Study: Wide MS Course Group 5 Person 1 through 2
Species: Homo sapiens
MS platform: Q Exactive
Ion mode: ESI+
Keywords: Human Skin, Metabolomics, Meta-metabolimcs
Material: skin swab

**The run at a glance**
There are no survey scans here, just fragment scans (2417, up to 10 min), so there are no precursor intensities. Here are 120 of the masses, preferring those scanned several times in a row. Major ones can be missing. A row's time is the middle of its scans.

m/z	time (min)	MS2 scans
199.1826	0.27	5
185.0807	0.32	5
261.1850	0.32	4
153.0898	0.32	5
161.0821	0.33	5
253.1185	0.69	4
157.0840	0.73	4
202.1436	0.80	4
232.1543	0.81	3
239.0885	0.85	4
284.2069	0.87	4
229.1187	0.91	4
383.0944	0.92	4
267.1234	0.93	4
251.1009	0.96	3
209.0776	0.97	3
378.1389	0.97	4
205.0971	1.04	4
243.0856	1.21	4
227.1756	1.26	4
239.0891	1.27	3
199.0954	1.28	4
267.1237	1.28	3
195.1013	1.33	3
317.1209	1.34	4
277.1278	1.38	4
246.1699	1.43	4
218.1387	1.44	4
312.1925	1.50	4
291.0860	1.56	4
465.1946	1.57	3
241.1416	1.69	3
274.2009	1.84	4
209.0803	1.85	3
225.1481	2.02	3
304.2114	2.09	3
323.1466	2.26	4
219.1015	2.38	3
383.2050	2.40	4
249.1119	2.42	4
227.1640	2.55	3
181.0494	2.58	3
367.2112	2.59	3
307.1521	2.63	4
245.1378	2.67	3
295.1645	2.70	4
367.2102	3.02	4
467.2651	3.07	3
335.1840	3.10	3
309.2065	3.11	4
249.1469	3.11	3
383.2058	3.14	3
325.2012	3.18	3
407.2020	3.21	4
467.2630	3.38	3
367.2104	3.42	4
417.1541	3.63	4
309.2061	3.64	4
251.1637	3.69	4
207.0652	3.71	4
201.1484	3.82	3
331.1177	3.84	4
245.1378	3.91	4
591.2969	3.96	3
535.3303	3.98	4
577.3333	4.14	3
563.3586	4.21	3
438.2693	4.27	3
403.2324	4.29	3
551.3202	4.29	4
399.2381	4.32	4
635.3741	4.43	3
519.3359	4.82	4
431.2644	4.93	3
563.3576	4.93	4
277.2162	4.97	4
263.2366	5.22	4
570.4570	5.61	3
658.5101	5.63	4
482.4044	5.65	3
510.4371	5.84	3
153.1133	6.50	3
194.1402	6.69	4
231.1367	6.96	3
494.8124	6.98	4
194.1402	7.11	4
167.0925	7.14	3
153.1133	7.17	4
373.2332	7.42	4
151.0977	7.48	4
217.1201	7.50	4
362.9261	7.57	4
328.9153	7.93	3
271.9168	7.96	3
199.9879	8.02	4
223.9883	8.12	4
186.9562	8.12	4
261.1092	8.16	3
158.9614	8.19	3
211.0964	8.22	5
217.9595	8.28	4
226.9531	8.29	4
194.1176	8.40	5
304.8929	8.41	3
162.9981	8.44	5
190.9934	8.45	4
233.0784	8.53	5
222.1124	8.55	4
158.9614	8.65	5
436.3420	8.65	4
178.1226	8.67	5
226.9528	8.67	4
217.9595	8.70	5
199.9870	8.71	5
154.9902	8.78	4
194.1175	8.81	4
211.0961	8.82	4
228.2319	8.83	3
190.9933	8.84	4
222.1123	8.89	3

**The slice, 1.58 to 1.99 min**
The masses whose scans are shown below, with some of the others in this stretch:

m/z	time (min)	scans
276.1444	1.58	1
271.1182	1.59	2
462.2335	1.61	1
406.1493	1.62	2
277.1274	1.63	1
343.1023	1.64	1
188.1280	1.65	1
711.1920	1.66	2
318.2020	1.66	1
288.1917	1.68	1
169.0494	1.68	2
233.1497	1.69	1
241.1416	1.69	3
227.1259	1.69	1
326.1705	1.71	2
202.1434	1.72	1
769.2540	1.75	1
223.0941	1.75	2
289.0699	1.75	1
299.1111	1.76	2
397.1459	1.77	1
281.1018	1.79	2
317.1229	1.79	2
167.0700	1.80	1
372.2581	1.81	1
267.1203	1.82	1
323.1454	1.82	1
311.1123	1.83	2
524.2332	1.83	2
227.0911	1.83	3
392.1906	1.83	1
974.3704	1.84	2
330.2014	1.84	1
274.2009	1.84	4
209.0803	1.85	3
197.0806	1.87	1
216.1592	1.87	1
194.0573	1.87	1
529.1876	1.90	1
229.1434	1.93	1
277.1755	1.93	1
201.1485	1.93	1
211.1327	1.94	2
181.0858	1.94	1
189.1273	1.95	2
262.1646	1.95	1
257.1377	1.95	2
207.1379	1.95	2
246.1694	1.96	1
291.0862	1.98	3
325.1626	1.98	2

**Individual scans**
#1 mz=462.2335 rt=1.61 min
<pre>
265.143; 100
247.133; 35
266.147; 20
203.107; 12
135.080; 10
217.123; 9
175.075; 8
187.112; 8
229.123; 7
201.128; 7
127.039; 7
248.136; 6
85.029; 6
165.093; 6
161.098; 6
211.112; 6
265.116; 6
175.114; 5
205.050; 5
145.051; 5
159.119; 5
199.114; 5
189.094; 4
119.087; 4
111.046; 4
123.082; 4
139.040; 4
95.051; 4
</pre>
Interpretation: Likely formula C21H32O10 ([M+NH4]+, ion C21H36NO10+). Estimated probability 0.99. Class: Prenol lipids.
Fragment ions: 85.029: C4H5O2+; 127.039: C6H7O3+; 135.080: C9H11O+; 175.075: C11H11O2+; 187.112: C13H15O+; 201.128: C14H17O+; 203.107: C13H15O2+; 205.050: C11H9O4+; 211.112: C15H15O+; 217.123: C14H17O2+; 229.123: C15H17O2+; 247.133: C15H19O3+; 265.143: C15H21O4+
Structure candidates for C21H32O10 [M+NH4]+, most likely first: 28% dihydrophaseic acid 4-O-glucoside, CC(C=CC1(O)C2(C)COC1(C)CC(OC1OC(CO)C(O)C(O)C1O)C2)=CC(=O)O; 5% CC1C2(OC3OC(CO)C(O)C(O)C3O)CC34CC(=O)OC3(CC(O)C4C)C1(C)CO2; 67% other

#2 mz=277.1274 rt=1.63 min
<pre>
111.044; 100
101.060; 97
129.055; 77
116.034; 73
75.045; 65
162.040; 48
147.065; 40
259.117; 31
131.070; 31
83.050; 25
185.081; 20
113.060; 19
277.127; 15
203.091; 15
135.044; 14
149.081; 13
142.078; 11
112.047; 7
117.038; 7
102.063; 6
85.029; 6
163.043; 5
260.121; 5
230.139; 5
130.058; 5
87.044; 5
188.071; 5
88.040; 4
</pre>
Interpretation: Tentative composition C12H21O7+. This ion alone may not settle the call. Estimated probability 0.86.
Fragment ions: 75.045: C3H7O2+; 83.050: C5H7O+; 85.029: C4H5O2+; 87.044: C4H7O2+; 101.060: C5H9O2+; 111.044: C6H7O2+; 113.060: C6H9O2+; 129.055: C6H9O3+; 131.070: C6H11O3+; 135.044: C8H7O2+; 142.078: C11H10+•; 147.065: C6H11O4+; 149.081: C6H13O4+; 185.081: C9H13O4+ (loss of C3H8O3); 203.091: C9H15O5+ (loss of C3H6O2); 259.117: C12H19O6+ (loss of H2O); 277.127: precursor

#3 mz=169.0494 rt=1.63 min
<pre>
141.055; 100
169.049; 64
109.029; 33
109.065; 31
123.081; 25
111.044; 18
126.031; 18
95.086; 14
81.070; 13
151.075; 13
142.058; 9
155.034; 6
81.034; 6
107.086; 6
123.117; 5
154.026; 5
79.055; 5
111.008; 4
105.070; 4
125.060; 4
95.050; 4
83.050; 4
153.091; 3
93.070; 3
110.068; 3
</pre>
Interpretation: The ion is C8H9O4+. Estimated probability 1.00.
Fragment ions: 79.055: C6H7+ (loss of C2H2O4); 81.034: C5H5O+ (loss of C3H4O3); 81.070: C6H9+ (loss of C2O4); 109.029: C6H5O2+ (loss of C2H4O2); 111.008: C5H3O3+ (loss of C3H6O); 111.044: C6H7O2+ (loss of C2H2O2); 126.031: C6H6O3+•; 141.055: C7H9O3+ (loss of CO); 155.034: C7H7O4+ (loss of CH2); 169.049: precursor

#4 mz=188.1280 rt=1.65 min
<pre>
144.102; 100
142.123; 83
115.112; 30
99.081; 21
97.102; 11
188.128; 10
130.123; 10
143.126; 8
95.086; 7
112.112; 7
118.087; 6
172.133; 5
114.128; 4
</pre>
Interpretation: Likely formula C9H17NO3 ([M+H]+, ion C9H18NO3+). Estimated probability 0.91.
Fragment ions: 95.086: C7H11+ (loss of C2H7NO3); 97.102: C7H13+ (loss of C2H5NO3); 99.081: C6H11O+ (loss of C3H7NO2); 112.112: C7H14N+ (loss of C2H4O3); 115.112: C7H15O+ (loss of C2H3NO2); 118.087: C5H12NO2+ (loss of C4H6O); 130.123: C7H16NO+ (loss of C2H2O2); 142.123: C8H16NO+ (loss of CH2O2); 144.102: C7H14NO2+ (loss of C2H4O); 188.128: precursor

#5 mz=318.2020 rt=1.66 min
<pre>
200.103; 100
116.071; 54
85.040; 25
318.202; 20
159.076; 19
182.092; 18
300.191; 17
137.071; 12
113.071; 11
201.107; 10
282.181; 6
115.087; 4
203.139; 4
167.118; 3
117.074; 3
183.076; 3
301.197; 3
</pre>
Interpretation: Tentative composition C14H28N3O5+. Estimated probability 0.61.
Fragment ions: 85.040: C3H5N2O+; 113.071: C5H9N2O+; 115.087: C5H11N2O+; 116.071: C5H10NO2+; 137.071: C7H9N2O+; 159.076: C6H11N2O3+; 200.103: C8H14N3O3+; 282.181: C14H24N3O3+ (loss of 2 H2O); 300.191: C14H26N3O4+ (loss of H2O); 318.202: precursor

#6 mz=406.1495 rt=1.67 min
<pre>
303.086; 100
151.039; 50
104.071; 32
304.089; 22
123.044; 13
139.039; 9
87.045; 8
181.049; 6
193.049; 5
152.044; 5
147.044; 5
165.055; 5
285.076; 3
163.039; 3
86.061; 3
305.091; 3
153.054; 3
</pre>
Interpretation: Likely formula C20H23NO8 ([M+H]+, ion C20H24NO8+). Estimated probability 0.95. Class: Flavonoids.
Fragment ions: 87.045: C4H7O2+; 104.071: C4H10NO2+; 123.044: C7H7O2+; 139.039: C7H7O3+; 147.044: C9H7O2+; 151.039: C8H7O3+; 165.055: C9H9O3+; 181.049: C9H9O4+; 193.049: C10H9O4+; 303.086: C16H15O6+
Structure candidates for C20H23NO8 [M+H]+, most likely first: 20% O=C(O)CCCNCc1c(O)cc(O)c2c1OC(c1ccc(O)c(O)c1)C(O)C2 (in silico); 80% other

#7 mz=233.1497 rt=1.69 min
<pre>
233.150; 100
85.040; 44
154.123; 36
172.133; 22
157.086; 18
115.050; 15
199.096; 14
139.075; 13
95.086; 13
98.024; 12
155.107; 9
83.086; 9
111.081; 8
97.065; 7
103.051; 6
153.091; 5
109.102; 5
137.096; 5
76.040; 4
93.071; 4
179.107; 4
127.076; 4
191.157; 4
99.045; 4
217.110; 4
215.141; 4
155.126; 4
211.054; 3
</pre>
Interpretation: The ion is C10H21N2O4+. Estimated probability 0.99.
Fragment ions: 76.040: C2H6NO2+; 83.086: C6H11+; 85.040: C3H5N2O+; 93.071: C7H9+; 95.086: C7H11+; 97.065: C6H9O+; 98.024: C4H4NO2+; 99.045: C5H7O2+; 103.051: C3H7N2O2+; 109.102: C8H13+; 111.081: C7H11O+; 115.050: C4H7N2O2+; 127.076: C7H11O2+; 137.096: C9H13O+; 139.075: C8H11O2+; 153.091: C9H13O2+; 154.123: C9H16NO+ (loss of CH5NO3); 155.107: C9H15O2+ (loss of CH6N2O2); 157.086: C8H13O3+ (loss of C2H8N2O); 172.133: C9H18NO2+ (loss of CH3NO2); 233.150: precursor

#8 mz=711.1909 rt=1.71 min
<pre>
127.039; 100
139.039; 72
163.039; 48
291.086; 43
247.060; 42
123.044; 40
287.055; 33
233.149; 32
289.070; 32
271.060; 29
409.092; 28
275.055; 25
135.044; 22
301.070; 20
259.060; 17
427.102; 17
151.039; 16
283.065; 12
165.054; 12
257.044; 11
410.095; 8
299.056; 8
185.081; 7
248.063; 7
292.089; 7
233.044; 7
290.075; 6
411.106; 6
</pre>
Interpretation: Likely formula C35H34O16 ([M+H]+, ion C35H35O16+). Estimated probability 0.98. Class: Flavonoids.
Fragment ions: 123.044: C7H7O2+; 127.039: C6H7O3+; 135.044: C8H7O2+; 139.039: C7H7O3+; 151.039: C8H7O3+; 163.039: C9H7O3+; 165.054: C9H9O3+; 185.081: C9H13O4+; 233.044: C12H9O5+; 247.060: C13H11O5+; 257.044: C14H9O5+; 259.060: C14H11O5+; 271.060: C15H11O5+; 275.055: C14H11O6+; 283.065: C9H15O10+; 287.055: C15H11O6+; 289.070: C15H13O6+; 291.086: C15H15O6+; 299.056: C16H11O6+; 301.070: C16H13O6+; 409.092: C22H17O8+; 411.106: C22H19O8+; 427.102: C22H19O9+
Structure candidates for C35H34O16 [M+H]+, most likely first: 16% Oc1cc(O)c2c(c1)OC(c1ccc(O)c(O)c1)C(OC1OCC(O)C(O)C1O)C2c1c(O)cc(O)c2c1OC(c1ccc(O)c(O)c1)C(O)C2 (in silico); 6% Oc1cc(O)c2c(c1)OC(c1ccc(O)c(O)c1)C(O)C2c1c(OC2OCC(O)C(O)C2O)cc(O)c2c1OC(c1ccc(O)c(O)c1)C(O)C2; 78% other

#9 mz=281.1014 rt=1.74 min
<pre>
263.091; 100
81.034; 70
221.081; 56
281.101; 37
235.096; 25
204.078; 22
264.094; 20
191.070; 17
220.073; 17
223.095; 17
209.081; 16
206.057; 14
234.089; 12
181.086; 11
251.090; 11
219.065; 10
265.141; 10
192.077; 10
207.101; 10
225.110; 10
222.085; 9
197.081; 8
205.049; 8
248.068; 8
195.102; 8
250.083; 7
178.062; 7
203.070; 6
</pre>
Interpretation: The ion is C14H17O6+. Estimated probability 0.99.
Fragment ions: 81.034: C5H5O+; 181.086: C10H13O3+; 191.070: C11H11O3+ (loss of C3H6O3); 192.077: C11H12O3+•; 195.102: C11H15O3+ (loss of C3H2O3); 197.081: C10H13O4+ (loss of C4H4O2); 203.070: C12H11O3+ (loss of C2H6O3); 204.078: C12H12O3+•; 205.049: C11H9O4+ (loss of C3H8O2); 206.057: C11H10O4+•; 207.101: C12H15O3+ (loss of C2H2O3); 209.081: C11H13O4+ (loss of C3H4O2); 219.065: C12H11O4+ (loss of C2H6O2); 220.073: C12H12O4+•; 221.081: C12H13O4+ (loss of C2H4O2); 234.089: C13H14O4+•; 235.096: C13H15O4+ (loss of CH2O2); 263.091: C14H15O5+ (loss of H2O); 281.101: precursor

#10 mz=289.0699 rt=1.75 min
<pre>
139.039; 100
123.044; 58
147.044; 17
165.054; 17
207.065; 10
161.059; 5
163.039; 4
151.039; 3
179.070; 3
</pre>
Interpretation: Likely formula C15H12O6 ([M+H]+, ion C15H13O6+). Estimated probability 0.80. Class: Flavonoids.
Fragment ions: 123.044: C7H7O2+; 139.039: C7H7O3+; 147.044: C9H7O2+; 161.059: C10H9O2+; 165.054: C9H9O3+; 207.065: C11H11O4+ (loss of C4H2O2)
Structure candidates, most likely first: 18% O=C1C=CC(C2Oc3cc(O)cc(O)c3CC2O)=CC1=O as [M+H]+; 5% Epigallocatechin, Oc1cc(O)c2c(c1)OC(c1cc(O)c(O)c(O)c1)C(O)C2 as [M+H-H2O]+; 3% Oc1ccc2c(c1)OC1c3c(O)cc(O)cc3OC2C1O as [M+H]+; 74% other

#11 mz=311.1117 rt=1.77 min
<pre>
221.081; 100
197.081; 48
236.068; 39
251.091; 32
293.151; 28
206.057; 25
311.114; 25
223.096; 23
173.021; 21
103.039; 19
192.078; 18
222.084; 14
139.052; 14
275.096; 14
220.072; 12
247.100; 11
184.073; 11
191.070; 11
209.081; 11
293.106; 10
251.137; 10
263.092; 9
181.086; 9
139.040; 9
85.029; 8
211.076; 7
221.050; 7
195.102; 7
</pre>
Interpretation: The ion is C15H19O7+. Estimated probability 0.99.
Fragment ions: 85.029: C4H5O2+; 103.039: C4H7O3+; 181.086: C10H13O3+; 191.070: C11H11O3+; 192.078: C11H12O3+•; 195.102: C11H15O3+; 197.081: C10H13O4+; 206.057: C11H10O4+•; 209.081: C11H13O4+; 211.076: C14H11O2+; 220.072: C12H12O4+•; 221.081: C12H13O4+ (loss of C3H6O3); 223.096: C12H15O4+ (loss of C3H4O3); 236.068: C12H12O5+•; 251.091: C13H15O5+ (loss of C2H4O2); 263.092: C14H15O5+ (loss of CH4O2); 311.114: precursor

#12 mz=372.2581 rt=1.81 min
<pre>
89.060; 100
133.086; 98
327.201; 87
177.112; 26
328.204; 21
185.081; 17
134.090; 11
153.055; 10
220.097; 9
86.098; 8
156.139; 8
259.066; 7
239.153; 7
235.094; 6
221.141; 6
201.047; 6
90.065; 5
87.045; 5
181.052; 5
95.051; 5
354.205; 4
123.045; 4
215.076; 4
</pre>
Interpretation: Likely formula C16H34O8 ([M+NH4]+, ion C16H38NO8+). Estimated probability 0.84. Class: Organooxygen compounds.
Fragment ions: 89.060: C4H9O2+; 133.086: C6H13O3+; 153.055: C8H9O3+; 156.139: C9H18NO+; 177.112: C8H17O4+; 185.081: C9H13O4+; 327.201: C14H31O8+ (loss of C2H7N)

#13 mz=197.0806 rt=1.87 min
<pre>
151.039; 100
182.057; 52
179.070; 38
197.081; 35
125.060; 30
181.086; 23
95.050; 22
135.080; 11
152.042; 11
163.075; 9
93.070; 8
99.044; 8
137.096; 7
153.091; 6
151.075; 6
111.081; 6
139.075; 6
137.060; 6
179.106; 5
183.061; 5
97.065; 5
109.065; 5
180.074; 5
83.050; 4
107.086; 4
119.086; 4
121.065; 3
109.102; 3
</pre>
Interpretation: The ion is C10H13O4+. Estimated probability 1.00.
Fragment ions: 83.050: C5H7O+; 93.070: C7H9+; 95.050: C6H7O+; 97.065: C6H9O+; 99.044: C5H7O2+ (loss of C5H6O2); 107.086: C8H11+ (loss of C2H2O4); 109.065: C7H9O+ (loss of C3H4O3); 111.081: C7H11O+ (loss of C3H2O3); 125.060: C7H9O2+ (loss of C3H4O2); 135.080: C9H11O+ (loss of CH2O3); 137.060: C8H9O2+ (loss of C2H4O2); 139.075: C8H11O2+ (loss of C2H2O2); 151.039: C8H7O3+ (loss of C2H6O); 151.075: C9H11O2+ (loss of CH2O2); 153.091: C9H13O2+ (loss of CO2); 179.070: C10H11O3+ (loss of H2O); 182.057: C9H10O4+•; 197.081: precursor

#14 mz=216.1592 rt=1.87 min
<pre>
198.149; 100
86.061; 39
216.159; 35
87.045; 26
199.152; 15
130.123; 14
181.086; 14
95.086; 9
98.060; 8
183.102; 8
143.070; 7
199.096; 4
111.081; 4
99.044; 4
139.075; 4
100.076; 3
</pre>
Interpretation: Likely formula C11H21NO3 ([M+H]+, ion C11H22NO3+). Estimated probability 0.90. Class: Carboxylic acids and derivatives.
Fragment ions: 86.061: C4H8NO+; 87.045: C4H7O2+; 95.086: C7H11+; 98.060: C5H8NO+; 130.123: C7H16NO+ (loss of C4H6O2); 143.070: C7H11O3+ (loss of C4H11N); 198.149: C11H20NO2+ (loss of H2O); 216.159: precursor

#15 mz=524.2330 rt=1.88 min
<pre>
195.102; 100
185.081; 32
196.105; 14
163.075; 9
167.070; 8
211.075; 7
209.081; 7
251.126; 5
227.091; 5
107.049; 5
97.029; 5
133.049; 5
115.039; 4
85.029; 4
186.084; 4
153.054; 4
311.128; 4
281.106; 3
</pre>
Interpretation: Likely formula C22H34O13 ([M+NH4]+, ion C22H38NO13+). Estimated probability 0.99.
Fragment ions: 85.029: C4H5O2+; 97.029: C5H5O2+; 107.049: C7H7O+; 115.039: C5H7O3+; 133.049: C5H9O4+; 163.075: C10H11O2+; 167.070: C9H11O3+; 185.081: C9H13O4+; 195.102: C11H15O3+; 209.081: C11H13O4+; 211.075: C14H11O2+; 227.091: C11H15O5+

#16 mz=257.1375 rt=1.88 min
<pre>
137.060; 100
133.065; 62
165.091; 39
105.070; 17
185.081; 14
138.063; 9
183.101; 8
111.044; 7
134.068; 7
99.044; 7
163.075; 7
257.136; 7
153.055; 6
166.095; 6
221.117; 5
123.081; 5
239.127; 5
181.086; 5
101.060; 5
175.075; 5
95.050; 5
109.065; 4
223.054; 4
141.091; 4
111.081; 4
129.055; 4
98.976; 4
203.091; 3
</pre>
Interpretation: Likely formula C13H20O5 ([M+H]+, ion C13H21O5+). Estimated probability 0.97.
Fragment ions: 95.050: C6H7O+; 99.044: C5H7O2+; 101.060: C5H9O2+; 105.070: C8H9+; 109.065: C7H9O+; 111.044: C6H7O2+; 111.081: C7H11O+; 133.065: C9H9O+; 137.060: C8H9O2+; 141.091: C8H13O2+; 153.055: C8H9O3+; 163.075: C10H11O2+; 165.091: C10H13O2+ (loss of C3H8O3); 175.075: C11H11O2+; 181.086: C10H13O3+ (loss of C3H8O2); 183.101: C10H15O3+ (loss of C3H6O2); 185.081: C9H13O4+ (loss of C4H8O); 221.117: C13H17O3+ (loss of 2 H2O); 257.136: precursor
Structure candidates for C13H20O5 [M+H]+, most likely first: 18% 2-[4-(3-Hydroxypropyl)-2-methoxyphenoxy]-1,3-propanediol, COc1cc(CCCO)ccc1OC(CO)CO; 82% other

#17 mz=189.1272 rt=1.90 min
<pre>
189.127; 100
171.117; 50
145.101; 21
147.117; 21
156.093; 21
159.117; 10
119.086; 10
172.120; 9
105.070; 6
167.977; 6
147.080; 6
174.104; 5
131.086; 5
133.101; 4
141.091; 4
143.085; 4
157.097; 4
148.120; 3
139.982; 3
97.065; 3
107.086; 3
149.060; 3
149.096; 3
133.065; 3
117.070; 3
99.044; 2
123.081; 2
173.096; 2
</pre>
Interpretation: The ion is C13H17O+. Estimated probability 1.00.
Fragment ions: 97.065: C6H9O+ (loss of C7H8); 105.070: C8H9+ (loss of C5H8O); 107.086: C8H11+ (loss of C5H6O); 117.070: C9H9+ (loss of C4H8O); 119.086: C9H11+ (loss of C4H6O); 131.086: C10H11+ (loss of C3H6O); 133.065: C9H9O+ (loss of C4H8); 133.101: C10H13+ (loss of C3H4O); 143.085: C11H11+ (loss of C2H6O); 145.101: C11H13+ (loss of C2H4O); 147.080: C10H11O+ (loss of C3H6); 147.117: C11H15+ (loss of C2H2O); 149.096: C10H13O+ (loss of C3H4); 156.093: C12H12+•; 159.117: C12H15+ (loss of CH2O); 171.117: C13H15+ (loss of H2O); 173.096: C12H13O+ (loss of CH4); 174.104: C12H14O+•; 189.127: precursor

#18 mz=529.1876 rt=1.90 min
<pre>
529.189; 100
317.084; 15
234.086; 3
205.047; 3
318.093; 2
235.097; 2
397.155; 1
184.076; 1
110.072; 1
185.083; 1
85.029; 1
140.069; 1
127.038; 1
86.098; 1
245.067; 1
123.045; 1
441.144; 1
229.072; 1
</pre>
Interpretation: Appears at about the same time as scan 15, and together they fit one molecule, C22H34O13, as [M+NH4]+ there and [M+Na]+ here. That would make the ion C22H34NaO13+.
Fragment ions: 85.029: C4H5O2+; 127.038: C6H7O3+; 205.047: C9H10NaO4+; 234.086: C11H15NaO4+•; 235.097: C13H15O4+; 317.084: C11H18NaO9+; 529.189: precursor

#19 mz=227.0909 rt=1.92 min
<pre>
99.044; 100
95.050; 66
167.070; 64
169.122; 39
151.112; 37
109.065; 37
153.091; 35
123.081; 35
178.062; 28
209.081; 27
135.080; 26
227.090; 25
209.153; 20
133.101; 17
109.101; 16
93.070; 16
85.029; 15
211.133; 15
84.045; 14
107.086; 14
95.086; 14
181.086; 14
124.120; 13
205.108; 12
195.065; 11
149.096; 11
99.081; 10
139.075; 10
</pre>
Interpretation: The ion is C11H15O5+. Estimated probability 0.99.
Fragment ions: 85.029: C4H5O2+; 93.070: C7H9+; 95.050: C6H7O+; 95.086: C7H11+; 99.044: C5H7O2+; 99.081: C6H11O+; 107.086: C8H11+; 109.065: C7H9O+; 109.101: C8H13+; 135.080: C9H11O+ (loss of C2H4O4); 139.075: C8H11O2+ (loss of C3H4O3); 149.096: C10H13O+ (loss of CH2O4); 153.091: C9H13O2+ (loss of C2H2O3); 167.070: C9H11O3+ (loss of C2H4O2); 178.062: C10H10O3+•; 181.086: C10H13O3+ (loss of CH2O2); 195.065: C10H11O4+ (loss of CH4O); 209.081: C11H13O4+ (loss of H2O); 227.090: precursor

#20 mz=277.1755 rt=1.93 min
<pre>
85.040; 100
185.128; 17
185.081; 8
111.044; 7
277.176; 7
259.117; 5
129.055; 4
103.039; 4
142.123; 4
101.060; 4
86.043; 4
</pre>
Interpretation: Tentative composition C12H25N2O5+. This ion alone may not settle the call. Estimated probability 0.68.
Fragment ions: 85.040: C3H5N2O+; 103.039: C4H7O3+; 111.044: C6H7O2+; 129.055: C6H9O3+; 185.081: C9H13O4+; 185.128: C9H17N2O2+ (loss of C3H8O3); 277.176: precursor

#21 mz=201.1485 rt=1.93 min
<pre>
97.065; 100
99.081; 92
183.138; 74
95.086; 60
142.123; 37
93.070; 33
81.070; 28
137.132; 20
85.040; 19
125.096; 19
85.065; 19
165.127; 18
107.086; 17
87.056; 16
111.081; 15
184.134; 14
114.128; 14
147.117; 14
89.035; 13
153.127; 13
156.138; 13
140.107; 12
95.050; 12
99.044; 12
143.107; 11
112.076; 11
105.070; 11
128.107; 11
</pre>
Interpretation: Likely formula C11H20O3 ([M+H]+, ion C11H21O3+). Estimated probability 0.97.
Fragment ions: 81.070: C6H9+; 85.065: C5H9O+; 93.070: C7H9+; 95.050: C6H7O+; 95.086: C7H11+; 97.065: C6H9O+; 99.044: C5H7O2+; 99.081: C6H11O+; 105.070: C8H9+; 107.086: C8H11+; 111.081: C7H11O+ (loss of C4H10O2); 137.132: C10H17+ (loss of CH2O2 + H2O); 143.107: C8H15O2+ (loss of C3H6O); 147.117: C11H15+ (loss of 3 H2O); 153.127: C10H17O+ (loss of CH4O2); 165.127: C11H17O+ (loss of 2 H2O); 183.138: C11H19O2+ (loss of H2O)

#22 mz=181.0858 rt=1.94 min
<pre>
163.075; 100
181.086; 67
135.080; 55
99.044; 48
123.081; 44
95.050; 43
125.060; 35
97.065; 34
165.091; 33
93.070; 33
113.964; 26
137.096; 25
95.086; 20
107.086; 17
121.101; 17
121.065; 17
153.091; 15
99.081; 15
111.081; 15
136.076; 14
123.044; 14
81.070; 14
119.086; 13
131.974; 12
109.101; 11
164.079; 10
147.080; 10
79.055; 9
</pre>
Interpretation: The ion is C10H13O3+. Estimated probability 1.00.
Fragment ions: 79.055: C6H7+; 81.070: C6H9+; 93.070: C7H9+ (loss of C3H4O3); 95.050: C6H7O+ (loss of C4H6O2); 95.086: C7H11+ (loss of C3H2O3); 97.065: C6H9O+ (loss of C4H4O2); 99.044: C5H7O2+ (loss of C5H6O); 99.081: C6H11O+ (loss of C4H2O2); 107.086: C8H11+ (loss of C2H2O3); 109.101: C8H13+ (loss of C2O3); 111.081: C7H11O+ (loss of C3H2O2); 119.086: C9H11+ (loss of CH2O3); 121.065: C8H9O+ (loss of C2H4O2); 123.044: C7H7O2+ (loss of C3H6O); 125.060: C7H9O2+ (loss of C3H4O); 135.080: C9H11O+ (loss of CH2O2); 137.096: C9H13O+ (loss of CO2); 153.091: C9H13O2+ (loss of CO); 163.075: C10H11O2+ (loss of H2O); 181.086: precursor

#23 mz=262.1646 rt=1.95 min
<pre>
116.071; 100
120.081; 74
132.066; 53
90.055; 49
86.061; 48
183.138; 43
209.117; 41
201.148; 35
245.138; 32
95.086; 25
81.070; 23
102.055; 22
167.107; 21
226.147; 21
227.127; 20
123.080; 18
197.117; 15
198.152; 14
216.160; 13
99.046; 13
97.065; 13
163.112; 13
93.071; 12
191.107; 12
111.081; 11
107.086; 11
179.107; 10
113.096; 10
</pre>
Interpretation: Likely formula C12H23NO5 ([M+H]+, ion C12H24NO5+). Estimated probability 0.91. Class: Carboxylic acids and derivatives.
Fragment ions: 81.070: C6H9+; 86.061: C4H8NO+; 90.055: C3H8NO2+; 93.071: C7H9+; 95.086: C7H11+; 97.065: C6H9O+; 102.055: C4H8NO2+; 107.086: C8H11+; 111.081: C7H11O+; 113.096: C7H13O+; 116.071: C5H10NO2+; 120.081: C8H10N+; 132.066: C5H10NO3+; 163.112: C11H15O+; 167.107: C10H15O2+; 179.107: C11H15O2+; 183.138: C11H19O2+ (loss of CH5NO3); 191.107: C12H15O2+; 197.117: C11H17O3+; 201.148: C11H21O3+ (loss of CH3NO2); 209.117: C12H17O3+ (loss of 2 H2O + NH3); 216.160: C11H22NO3+ (loss of CH2O2); 227.127: C12H19O4+ (loss of H2O + NH3); 245.138: C12H21O5+ (loss of NH3)

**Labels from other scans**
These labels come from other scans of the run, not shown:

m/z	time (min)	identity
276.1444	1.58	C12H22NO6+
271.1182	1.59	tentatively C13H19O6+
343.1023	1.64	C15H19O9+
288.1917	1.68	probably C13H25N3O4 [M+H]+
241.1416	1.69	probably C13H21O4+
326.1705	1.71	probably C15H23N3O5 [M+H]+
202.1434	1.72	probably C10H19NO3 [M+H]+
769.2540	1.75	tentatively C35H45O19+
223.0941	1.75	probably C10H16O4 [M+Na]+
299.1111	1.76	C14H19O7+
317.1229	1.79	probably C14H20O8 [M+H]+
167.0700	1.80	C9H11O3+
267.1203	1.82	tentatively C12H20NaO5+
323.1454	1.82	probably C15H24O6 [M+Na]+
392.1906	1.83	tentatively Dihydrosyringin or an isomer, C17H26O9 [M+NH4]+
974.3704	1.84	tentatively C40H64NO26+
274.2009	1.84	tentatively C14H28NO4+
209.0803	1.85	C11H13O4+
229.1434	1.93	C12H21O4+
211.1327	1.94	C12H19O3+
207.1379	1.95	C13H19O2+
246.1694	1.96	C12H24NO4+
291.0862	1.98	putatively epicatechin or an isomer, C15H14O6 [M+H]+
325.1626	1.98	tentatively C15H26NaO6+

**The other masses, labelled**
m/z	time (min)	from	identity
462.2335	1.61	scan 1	probably C21H32O10 [M+NH4]+
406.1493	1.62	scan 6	probably C20H23NO8 [M+H]+
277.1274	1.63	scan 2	tentatively C12H21O7+
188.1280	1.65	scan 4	probably C9H17NO3 [M+H]+
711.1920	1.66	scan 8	probably C35H34O16 [M+H]+
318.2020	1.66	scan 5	tentatively C14H28N3O5+
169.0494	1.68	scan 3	C8H9O4+
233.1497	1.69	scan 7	C10H21N2O4+
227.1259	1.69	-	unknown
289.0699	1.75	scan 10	probably C15H12O6 [M+H]+
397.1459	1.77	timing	probably [M+Na]+ of the molecule that gives 392.1906 (tentatively Dihydrosyringin or an isomer)
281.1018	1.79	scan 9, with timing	probably [M+H-2H2O]+ of the molecule that gives 317.1229 (C14H20O8)
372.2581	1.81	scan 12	probably C16H34O8 [M+NH4]+, in a PEG-type series, so probably a contaminant
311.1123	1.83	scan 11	C15H19O7+
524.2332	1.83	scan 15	probably C22H34O13 [M+NH4]+
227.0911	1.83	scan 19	C11H15O5+
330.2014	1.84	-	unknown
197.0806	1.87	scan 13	C10H13O4+
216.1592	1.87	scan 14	probably C11H21NO3 [M+H]+
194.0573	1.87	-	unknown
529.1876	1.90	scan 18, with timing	probably [M+Na]+ of the molecule that gives 524.2332 (C22H34O13)
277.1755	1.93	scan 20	tentatively C12H25N2O5+
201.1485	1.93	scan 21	probably C11H20O3 [M+H]+
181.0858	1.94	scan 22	C10H13O3+
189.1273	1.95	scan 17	C13H17O+
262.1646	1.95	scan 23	probably C12H23NO5 [M+H]+
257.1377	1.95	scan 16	probably C13H20O5 [M+H]+

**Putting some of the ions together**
- At 1.79 min, 2 masses probably come from one molecule, C14H20O8: 317.1229 [M+H]+ and 281.1018 [M+H-2H2O]+.
- At 1.83 min, 2 masses probably come from one molecule, C22H34O13: 524.2332 [M+NH4]+ and 529.1876 [M+Na]+.
- At 1.83 min, 2 masses probably come from one molecule, tentatively Dihydrosyringin or an isomer (C17H26O9): 392.1906 [M+NH4]+ and 397.1459 [M+Na]+.